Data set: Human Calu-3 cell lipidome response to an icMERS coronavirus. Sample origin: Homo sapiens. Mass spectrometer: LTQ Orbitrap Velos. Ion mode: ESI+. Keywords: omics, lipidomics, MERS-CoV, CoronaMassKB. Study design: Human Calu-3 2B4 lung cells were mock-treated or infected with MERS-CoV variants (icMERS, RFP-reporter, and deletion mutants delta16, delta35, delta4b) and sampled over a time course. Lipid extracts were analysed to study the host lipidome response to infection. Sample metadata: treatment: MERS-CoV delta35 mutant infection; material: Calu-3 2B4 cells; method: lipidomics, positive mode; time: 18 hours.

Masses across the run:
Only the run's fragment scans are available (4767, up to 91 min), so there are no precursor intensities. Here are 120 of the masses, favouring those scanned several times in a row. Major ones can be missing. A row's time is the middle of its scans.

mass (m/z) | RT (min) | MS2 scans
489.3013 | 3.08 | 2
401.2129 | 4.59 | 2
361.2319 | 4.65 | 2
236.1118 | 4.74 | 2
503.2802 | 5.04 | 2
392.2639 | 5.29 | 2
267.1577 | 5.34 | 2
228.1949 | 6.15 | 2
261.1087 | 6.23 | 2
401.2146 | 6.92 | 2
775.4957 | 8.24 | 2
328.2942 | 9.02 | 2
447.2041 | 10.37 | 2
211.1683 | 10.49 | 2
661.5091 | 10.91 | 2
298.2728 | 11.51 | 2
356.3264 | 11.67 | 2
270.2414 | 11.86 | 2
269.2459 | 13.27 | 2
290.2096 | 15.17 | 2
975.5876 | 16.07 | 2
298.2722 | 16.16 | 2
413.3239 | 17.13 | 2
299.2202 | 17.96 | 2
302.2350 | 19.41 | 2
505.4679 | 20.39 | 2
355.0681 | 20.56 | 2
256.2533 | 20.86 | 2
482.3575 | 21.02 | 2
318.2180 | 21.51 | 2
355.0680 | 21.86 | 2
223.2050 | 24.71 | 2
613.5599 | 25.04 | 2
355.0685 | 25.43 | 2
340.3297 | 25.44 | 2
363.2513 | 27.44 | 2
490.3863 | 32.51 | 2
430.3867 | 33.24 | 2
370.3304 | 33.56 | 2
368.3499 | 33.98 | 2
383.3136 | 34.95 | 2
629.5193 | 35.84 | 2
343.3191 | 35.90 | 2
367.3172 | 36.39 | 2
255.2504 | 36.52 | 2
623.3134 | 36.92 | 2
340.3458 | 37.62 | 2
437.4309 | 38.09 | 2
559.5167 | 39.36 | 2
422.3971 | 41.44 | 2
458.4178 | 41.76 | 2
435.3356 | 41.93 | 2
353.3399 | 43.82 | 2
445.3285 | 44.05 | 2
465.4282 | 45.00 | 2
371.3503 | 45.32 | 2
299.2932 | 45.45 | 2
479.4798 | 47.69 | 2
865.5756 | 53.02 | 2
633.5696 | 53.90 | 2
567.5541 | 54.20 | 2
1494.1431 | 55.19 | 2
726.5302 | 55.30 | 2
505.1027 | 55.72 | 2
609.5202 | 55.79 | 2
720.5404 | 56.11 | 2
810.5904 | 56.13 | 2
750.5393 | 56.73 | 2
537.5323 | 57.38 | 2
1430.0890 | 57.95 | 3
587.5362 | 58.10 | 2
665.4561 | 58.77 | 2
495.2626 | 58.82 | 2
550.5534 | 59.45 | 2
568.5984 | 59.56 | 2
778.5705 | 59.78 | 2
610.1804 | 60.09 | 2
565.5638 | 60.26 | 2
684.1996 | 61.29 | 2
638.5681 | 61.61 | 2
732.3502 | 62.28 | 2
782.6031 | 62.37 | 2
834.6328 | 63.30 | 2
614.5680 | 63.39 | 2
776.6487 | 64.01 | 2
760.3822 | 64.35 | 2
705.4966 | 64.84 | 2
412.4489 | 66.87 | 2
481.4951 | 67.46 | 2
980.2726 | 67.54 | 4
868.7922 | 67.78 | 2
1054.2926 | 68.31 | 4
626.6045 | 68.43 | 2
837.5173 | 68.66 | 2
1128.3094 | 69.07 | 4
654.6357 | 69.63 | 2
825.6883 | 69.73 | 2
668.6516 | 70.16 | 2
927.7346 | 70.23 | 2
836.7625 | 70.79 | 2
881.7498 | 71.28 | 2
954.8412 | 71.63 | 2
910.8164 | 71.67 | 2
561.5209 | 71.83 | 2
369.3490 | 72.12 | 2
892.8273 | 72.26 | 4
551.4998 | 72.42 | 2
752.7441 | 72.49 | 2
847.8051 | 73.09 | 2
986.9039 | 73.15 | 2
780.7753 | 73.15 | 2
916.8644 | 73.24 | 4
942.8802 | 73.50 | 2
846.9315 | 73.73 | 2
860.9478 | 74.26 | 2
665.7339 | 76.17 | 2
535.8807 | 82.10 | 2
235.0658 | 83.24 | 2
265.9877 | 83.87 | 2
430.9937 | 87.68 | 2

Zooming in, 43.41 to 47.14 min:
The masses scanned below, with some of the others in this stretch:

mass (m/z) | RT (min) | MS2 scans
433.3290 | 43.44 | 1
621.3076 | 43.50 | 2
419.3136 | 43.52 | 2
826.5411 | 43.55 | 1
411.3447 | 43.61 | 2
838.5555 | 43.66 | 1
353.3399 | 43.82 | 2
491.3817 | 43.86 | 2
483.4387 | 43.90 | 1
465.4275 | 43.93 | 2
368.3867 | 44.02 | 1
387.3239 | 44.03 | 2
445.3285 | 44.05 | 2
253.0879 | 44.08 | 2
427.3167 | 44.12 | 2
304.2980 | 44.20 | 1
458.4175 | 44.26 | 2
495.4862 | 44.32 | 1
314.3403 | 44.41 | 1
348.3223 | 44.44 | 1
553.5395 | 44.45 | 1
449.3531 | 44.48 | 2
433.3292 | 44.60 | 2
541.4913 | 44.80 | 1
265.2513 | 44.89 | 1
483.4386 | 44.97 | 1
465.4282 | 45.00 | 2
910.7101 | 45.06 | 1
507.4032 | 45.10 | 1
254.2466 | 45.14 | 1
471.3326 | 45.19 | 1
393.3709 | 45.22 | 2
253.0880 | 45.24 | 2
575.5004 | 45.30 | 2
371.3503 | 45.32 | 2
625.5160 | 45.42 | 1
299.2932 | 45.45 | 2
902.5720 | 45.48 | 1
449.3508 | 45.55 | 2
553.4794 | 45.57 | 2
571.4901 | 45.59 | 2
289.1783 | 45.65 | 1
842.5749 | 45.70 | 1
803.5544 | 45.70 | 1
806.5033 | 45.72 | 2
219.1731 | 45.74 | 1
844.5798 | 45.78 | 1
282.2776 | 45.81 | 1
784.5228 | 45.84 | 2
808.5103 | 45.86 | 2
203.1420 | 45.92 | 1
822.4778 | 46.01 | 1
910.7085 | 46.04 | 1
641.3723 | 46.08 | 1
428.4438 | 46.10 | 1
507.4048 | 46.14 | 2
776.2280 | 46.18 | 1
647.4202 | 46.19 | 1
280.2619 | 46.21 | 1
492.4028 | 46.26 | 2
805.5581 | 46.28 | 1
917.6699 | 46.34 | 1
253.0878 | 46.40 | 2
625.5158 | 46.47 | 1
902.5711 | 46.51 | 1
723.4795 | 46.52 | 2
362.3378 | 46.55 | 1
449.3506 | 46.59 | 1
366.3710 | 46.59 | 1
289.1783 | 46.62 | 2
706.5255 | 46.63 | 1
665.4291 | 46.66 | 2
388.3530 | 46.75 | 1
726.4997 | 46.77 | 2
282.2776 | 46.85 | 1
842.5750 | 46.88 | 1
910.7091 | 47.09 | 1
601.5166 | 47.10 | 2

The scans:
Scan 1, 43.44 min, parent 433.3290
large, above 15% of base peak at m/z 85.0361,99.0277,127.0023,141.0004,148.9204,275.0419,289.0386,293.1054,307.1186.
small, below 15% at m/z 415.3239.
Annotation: Best ion formula, uncertain: C27H45O4+. This scan alone may not settle the call. Much of the strong signal is not assigned to this ion.

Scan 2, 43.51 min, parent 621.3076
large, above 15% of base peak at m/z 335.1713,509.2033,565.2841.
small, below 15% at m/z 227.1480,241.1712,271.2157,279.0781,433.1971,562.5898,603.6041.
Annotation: C33H51O7P2+; most likely C33H50O7P2 as [M+H]+. No structure assigned. Estimated probability 0.89. Likely class: Benzene and substituted derivatives. This scan alone may not settle the call.
Peak formulas, by exact mass: 279.0781 C14H16O4P+; 565.2841 C30H47O6P2+
Structure candidates for C33H50O7P2 [M+H]+, most likely first: CC(C)(C)c1ccc(OP2OCC3(CO2)COP(=O)(Oc2ccc(C(C)(C)C)cc2C(C)(C)C)OC3)c(C(C)(C)C)c1: 0.29; CC(C)(C)c1ccc(OP2(=O)OCC3(CO2)COP(=O)(c2ccc(C(C)(C)C)cc2C(C)(C)C)OC3)c(C(C)(C)C)c1 (in silico): 0.03; other: 0.68

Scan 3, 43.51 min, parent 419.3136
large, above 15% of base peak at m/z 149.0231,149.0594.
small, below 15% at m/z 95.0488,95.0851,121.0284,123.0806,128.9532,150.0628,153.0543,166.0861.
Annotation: C26H43O4+; most likely C26H42O4 as [M+H]+. No structure assigned. Estimated probability 0.89.
Peak formulas, by exact mass: 95.0488 C6H7O+; 95.0851 C7H11+; 121.0284 C7H5O2+; 123.0806 C8H11O+; 149.0231 C8H5O3+; 149.0594 C9H9O2+; 153.0543 C8H9O3+

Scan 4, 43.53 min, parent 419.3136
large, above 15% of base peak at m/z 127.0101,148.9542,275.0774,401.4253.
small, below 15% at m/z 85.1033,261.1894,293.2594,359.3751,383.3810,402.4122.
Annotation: Ion formula C26H43O4+; adduct and structure open. This scan alone may not settle the call. Much of the strong signal is not assigned to this ion.

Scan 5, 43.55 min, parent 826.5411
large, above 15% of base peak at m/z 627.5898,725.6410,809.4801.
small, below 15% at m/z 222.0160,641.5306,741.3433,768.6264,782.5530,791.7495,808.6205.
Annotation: Best ion formula, uncertain: C41H81NO13P+. Another ion of the same compound would help confirm this. Estimated probability 0.52.
Peak formulas, by exact mass: 222.0160 C6H9NO6P+; 627.5898 C39H79O5+; 782.5530 C40H81NO11P+

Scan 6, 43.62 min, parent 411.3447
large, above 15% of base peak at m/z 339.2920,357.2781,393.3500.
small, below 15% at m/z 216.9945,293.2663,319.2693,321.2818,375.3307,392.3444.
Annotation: Best ion formula, uncertain: C25H47O4+. This scan alone may not settle the call.

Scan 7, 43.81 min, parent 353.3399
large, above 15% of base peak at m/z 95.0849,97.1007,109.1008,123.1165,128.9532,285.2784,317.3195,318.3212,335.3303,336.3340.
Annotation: Best ion formula, uncertain: C23H45O2+. Estimated probability 0.53.
Peak formulas, by exact mass: 95.0849 C7H11+; 97.1007 C7H13+; 109.1008 C8H13+; 123.1165 C9H15+; 285.2784 C18H37O2+; 317.3195 C23H41+; 335.3303 C23H43O+

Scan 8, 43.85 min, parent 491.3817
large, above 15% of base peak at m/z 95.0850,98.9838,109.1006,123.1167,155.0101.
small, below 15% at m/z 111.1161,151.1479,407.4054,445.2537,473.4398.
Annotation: Best ion formula, uncertain: C29H51N2O4+. This scan alone may not settle the call.

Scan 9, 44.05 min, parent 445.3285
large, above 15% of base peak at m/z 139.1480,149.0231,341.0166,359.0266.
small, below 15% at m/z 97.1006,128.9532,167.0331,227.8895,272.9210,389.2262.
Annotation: C28H45O4+; most likely C28H44O4 as [M+H]+. No structure assigned. Estimated probability 0.82.
Peak formulas, by exact mass: 97.1006 C7H13+; 139.1480 C10H19+; 149.0231 C8H5O3+; 167.0331 C8H7O4+
Structure candidates for C28H44O4 [M+H]+, most likely first: CCCCCCC=CCCOC(=O)c1ccccc1C(=O)OCCCCCCCCCC (in silico): 0.11; other: 0.89

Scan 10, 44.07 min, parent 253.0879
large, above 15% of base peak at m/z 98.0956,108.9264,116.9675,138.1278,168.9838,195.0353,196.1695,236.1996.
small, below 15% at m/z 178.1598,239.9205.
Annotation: No formula scored well. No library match.

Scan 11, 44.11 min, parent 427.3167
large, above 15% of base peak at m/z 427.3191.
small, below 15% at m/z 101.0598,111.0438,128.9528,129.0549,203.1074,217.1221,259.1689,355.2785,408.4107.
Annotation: Best ion formula, uncertain: C28H43O3+. Another ion of the same compound would help confirm this. Estimated probability 0.50.
Peak formulas, by exact mass: 101.0598 C5H9O2+; 111.0438 C6H7O2+; 129.0549 C6H9O3+; 203.1074 C13H15O2+; 217.1221 C14H17O2+; 259.1689 C17H23O2+; 427.3191 C28H43O3+ (precursor)

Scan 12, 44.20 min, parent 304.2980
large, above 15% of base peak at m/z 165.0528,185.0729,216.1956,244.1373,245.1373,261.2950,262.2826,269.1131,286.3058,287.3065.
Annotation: Best ion formula, uncertain: C21H38N+. Much of the strong signal is not assigned to this ion.

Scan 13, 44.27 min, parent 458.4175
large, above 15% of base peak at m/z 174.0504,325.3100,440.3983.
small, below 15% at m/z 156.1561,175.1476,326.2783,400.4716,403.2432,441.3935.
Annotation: Best ion formula, uncertain: C27H56NO4+. Estimated probability 0.81.
Peak formulas, by exact mass: 325.3100 C21H41O2+; 441.3935 C27H53O4+

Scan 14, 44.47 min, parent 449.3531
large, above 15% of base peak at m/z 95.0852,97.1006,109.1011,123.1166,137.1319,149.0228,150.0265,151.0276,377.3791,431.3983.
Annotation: Small ions: 137.1319 C10H17+, 123.1166 C9H15+, 109.1011 C8H13+, 97.1006 C7H13+, 95.0852 C7H11+. No formula scored well. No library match.

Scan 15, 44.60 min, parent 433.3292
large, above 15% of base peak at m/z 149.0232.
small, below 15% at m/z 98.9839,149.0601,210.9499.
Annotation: Best ion formula, uncertain: C27H45O4+. Estimated probability 0.87.
Peak formulas, by exact mass: 149.0232 C8H5O3+

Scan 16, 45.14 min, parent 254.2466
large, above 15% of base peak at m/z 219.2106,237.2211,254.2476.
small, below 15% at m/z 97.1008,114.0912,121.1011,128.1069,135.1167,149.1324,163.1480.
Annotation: C16H32NO+; most likely C16H31NO as [M+H]+. No structure assigned. Estimated probability 0.91. Likely class: Fatty Acyls.
Peak formulas, by exact mass: 97.1008 C7H13+; 114.0912 C6H12NO+; 121.1011 C9H13+; 128.1069 C7H14NO+; 135.1167 C10H15+; 219.2106 C16H27+; 237.2211 C16H29O+; 254.2476 C16H32NO+ (precursor)

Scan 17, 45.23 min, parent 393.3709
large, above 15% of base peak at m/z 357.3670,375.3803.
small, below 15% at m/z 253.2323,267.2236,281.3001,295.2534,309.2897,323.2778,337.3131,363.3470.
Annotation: Best ion formula, uncertain: C26H49O2+. This scan alone may not settle the call. Much of the strong signal is not assigned to this ion.

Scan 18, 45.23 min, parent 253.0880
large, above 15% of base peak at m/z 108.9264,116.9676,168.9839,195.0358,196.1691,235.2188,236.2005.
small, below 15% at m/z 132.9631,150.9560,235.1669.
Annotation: No formula scored well. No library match.

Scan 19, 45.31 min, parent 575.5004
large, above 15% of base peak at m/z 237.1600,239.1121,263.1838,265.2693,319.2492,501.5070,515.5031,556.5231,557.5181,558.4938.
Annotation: Ion formula C37H67O4+; adduct and structure open. This scan alone may not settle the call.

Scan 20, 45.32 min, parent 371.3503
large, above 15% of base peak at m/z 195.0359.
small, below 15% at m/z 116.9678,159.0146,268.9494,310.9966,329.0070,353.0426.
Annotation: Best ion formula, uncertain: C23H47O3+. Another ion of the same compound would help confirm this. Much of the strong signal is not assigned to this ion.

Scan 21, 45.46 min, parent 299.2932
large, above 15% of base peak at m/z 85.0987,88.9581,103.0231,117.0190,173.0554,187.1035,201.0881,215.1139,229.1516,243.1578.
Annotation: Ion formula C19H39O2+; adduct and structure open. This scan alone may not settle the call. Much of the strong signal is not assigned to this ion.

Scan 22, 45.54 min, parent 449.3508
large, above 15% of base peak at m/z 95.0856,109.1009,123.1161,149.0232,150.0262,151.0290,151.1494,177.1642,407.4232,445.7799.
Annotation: Small ions: 123.1161 C9H15+, 109.1009 C8H13+, 95.0856 C7H11+. No formula scored well. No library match.

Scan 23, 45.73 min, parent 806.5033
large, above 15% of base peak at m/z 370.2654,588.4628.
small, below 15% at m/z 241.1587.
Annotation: C48H69N3NaO6+; most likely C48H69N3O6 as [M+Na]+. No structure assigned. Estimated probability 0.75. Likely class: Benzene and substituted derivatives. This scan alone may not settle the call.
Peak formulas, by exact mass: 241.1587 C17H21O+; 370.2654 C28H34+•; 588.4628 C36H62NO5+

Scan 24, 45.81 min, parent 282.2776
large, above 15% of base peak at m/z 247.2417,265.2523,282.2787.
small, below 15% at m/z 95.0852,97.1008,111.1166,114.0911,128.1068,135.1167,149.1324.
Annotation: FA 18:1 amide, C18H35NO, [M+H]+ (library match). Class: fatty acid amide.
Peak formulas, by exact mass: 95.0852 C7H11+; 97.1008 C7H13+; 111.1166 C8H15+; 114.0911 C6H12NO+; 128.1068 C7H14NO+; 135.1167 C10H15+; 149.1324 C11H17+; 247.2417 C18H31+; 265.2523 C18H33O+; 282.2787 C18H36NO+ (precursor)

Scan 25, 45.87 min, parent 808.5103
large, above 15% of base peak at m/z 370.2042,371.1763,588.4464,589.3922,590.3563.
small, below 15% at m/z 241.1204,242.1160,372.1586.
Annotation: [M+Na]+ of C48H69N3O6; best candidate, uncertain: Irganox 3114, CC(C)(C)c1cc(Cn2c(=O)n(Cc3cc(C(C)(C)C)c(O)c(C(C)(C)C)c3)c(=O)n(Cc3cc(C(C)(C)C)c(O)c(C(C)(C)C)c3)c2=O)cc(C(C)(C)C)c1O. The selected precursor is its M+2 isotope peak. Estimated probability 0.57.

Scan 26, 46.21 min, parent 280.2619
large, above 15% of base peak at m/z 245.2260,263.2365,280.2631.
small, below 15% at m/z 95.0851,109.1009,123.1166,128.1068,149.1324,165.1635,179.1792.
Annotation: Ion formula C18H34NO+; adduct and structure open. Estimated probability 1.00. Likely class: Fatty Acyls.
Peak formulas, by exact mass: 95.0851 C7H11+; 109.1009 C8H13+; 123.1166 C9H15+; 128.1068 C7H14NO+; 149.1324 C11H17+; 165.1635 C12H21+; 179.1792 C13H23+; 245.2260 C18H29+; 263.2365 C18H31O+; 280.2631 C18H34NO+ (precursor)

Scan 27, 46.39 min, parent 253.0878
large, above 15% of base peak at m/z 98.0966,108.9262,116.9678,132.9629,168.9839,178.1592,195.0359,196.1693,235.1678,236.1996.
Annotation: No formula scored well. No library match.

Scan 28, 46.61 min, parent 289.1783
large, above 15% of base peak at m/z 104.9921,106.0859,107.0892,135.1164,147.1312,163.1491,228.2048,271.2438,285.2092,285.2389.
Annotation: Best ion formula, uncertain: C18H25O3+. This scan alone may not settle the call.

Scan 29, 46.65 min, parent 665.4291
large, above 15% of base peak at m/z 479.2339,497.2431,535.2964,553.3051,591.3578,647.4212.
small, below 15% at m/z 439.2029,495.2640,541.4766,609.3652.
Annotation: Mass differences fit H2O to 647.4212. Candidate ion formulas, none certain: C31H61N4O11+ 0.18. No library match.

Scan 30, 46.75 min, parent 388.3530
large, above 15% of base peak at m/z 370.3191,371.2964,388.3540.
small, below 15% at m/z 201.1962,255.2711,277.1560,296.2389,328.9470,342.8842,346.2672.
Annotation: Ion formula C24H47NNaO+; adduct and structure open. Another ion of the same compound would help confirm this.

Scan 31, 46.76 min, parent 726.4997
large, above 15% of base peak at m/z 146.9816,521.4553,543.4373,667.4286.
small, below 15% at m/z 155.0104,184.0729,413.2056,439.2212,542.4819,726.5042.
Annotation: C38H74NNaO8P+; most likely C38H74NO8P as [M+Na]+. No structure assigned. Estimated probability 0.87. Likely class: Glycerophospholipids.
Peak formulas, by exact mass: 146.9816 C2H5NaO4P+; 439.2212 C21H37NaO6P+; 543.4373 C33H60NaO4+; 667.4286 C35H65NaO8P+; 726.5042 C38H74NNaO8P+ (precursor)

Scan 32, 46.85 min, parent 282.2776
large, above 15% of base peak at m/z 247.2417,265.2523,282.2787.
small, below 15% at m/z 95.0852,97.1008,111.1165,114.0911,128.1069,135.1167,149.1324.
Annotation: C18H35NO, seen as [M+H]+: FA 18:1 amide. Compound class: fatty acid amide.
Peak formulas, by exact mass: 95.0852 C7H11+; 97.1008 C7H13+; 111.1165 C8H15+; 114.0911 C6H12NO+; 128.1069 C7H14NO+; 135.1167 C10H15+; 149.1324 C11H17+; 247.2417 C18H31+; 265.2523 C18H33O+; 282.2787 C18H36NO+ (precursor)

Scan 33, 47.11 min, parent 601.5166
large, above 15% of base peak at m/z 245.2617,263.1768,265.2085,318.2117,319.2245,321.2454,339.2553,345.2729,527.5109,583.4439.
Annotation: Best ion formula, uncertain: C39H69O4+. This scan alone may not settle the call.

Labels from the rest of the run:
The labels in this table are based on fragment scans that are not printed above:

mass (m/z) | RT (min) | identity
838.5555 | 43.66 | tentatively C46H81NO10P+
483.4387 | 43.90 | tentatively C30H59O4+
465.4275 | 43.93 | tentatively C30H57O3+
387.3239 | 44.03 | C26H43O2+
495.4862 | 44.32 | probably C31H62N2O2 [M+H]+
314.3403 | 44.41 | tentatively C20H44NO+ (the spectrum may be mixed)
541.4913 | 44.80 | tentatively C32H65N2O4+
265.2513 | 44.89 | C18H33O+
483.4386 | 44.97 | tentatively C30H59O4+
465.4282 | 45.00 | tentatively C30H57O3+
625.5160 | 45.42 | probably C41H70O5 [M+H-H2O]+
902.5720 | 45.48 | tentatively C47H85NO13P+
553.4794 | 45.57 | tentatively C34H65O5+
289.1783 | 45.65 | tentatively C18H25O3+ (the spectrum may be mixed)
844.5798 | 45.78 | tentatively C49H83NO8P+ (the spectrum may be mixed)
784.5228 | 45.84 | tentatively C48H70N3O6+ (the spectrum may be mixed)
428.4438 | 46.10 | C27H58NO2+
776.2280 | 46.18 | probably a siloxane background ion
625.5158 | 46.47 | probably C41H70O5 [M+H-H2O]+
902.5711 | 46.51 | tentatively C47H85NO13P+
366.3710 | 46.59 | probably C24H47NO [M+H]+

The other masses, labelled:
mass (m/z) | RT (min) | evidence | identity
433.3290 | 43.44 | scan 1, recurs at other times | tentatively C27H45O4+ (the spectrum may be mixed) (perhaps background, or a peak's tail)
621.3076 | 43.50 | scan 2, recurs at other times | probably C33H50O7P2 [M+H]+ (perhaps background, or a peak's tail)
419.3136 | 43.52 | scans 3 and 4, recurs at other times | probably C26H42O4 [M+H]+ (perhaps background, or a peak's tail)
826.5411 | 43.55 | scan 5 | tentatively C41H81NO13P+
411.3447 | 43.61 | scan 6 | tentatively C25H47O4+
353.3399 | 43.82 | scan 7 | tentatively C23H45O2+
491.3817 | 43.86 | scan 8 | tentatively C29H51N2O4+
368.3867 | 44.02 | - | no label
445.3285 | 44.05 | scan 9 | probably C28H44O4 [M+H]+
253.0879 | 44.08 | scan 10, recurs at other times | no label (perhaps background, or a peak's tail)
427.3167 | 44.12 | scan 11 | tentatively C28H43O3+
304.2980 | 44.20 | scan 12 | tentatively C21H38N+ (the spectrum may be mixed)
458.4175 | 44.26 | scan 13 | tentatively C27H56NO4+
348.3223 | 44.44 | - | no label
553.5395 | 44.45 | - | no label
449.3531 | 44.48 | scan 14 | no label
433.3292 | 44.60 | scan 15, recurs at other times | tentatively C27H45O4+ (perhaps background, or a peak's tail)
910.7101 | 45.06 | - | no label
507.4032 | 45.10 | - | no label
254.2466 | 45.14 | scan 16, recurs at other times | probably C16H31NO [M+H]+ (perhaps background, or a peak's tail)
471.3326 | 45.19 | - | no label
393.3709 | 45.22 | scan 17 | tentatively C26H49O2+ (the spectrum may be mixed)
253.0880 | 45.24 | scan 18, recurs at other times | no label (perhaps background, or a peak's tail)
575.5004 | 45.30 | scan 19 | probably C37H67O4+
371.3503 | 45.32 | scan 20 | tentatively C23H47O3+ (the spectrum may be mixed)
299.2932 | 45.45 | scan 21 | probably C19H39O2+ (the spectrum may be mixed)
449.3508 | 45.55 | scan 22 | no label
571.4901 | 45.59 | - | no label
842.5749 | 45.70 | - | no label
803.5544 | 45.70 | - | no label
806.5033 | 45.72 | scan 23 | probably C48H69N3O6 [M+Na]+
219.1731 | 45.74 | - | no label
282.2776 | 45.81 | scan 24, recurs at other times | putatively FA 18:1 amide, C18H35NO [M+H]+, usually a lab contaminant (perhaps background, or a peak's tail)
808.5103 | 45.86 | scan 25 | perhaps an isotope peak of C48H69N3NaO6+
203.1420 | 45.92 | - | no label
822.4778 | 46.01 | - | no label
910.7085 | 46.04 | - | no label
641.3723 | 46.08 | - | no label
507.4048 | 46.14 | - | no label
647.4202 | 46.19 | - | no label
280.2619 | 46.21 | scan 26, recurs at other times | C18H34NO+ (perhaps background, or a peak's tail)
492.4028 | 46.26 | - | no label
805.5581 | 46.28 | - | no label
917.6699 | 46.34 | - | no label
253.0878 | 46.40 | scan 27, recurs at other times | no label (perhaps background, or a peak's tail)
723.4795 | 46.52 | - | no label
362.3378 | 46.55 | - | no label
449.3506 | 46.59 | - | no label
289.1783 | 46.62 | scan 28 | tentatively C18H25O3+
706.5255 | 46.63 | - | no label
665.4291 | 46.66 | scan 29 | no label
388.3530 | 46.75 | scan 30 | probably C24H47NNaO+
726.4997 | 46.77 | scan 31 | probably C38H74NO8P [M+Na]+
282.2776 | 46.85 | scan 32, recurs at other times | putatively FA 18:1 amide, C18H35NO [M+H]+, usually a lab contaminant (perhaps background, or a peak's tail)
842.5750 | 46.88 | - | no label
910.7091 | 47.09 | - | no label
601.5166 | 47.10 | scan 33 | tentatively C39H69O4+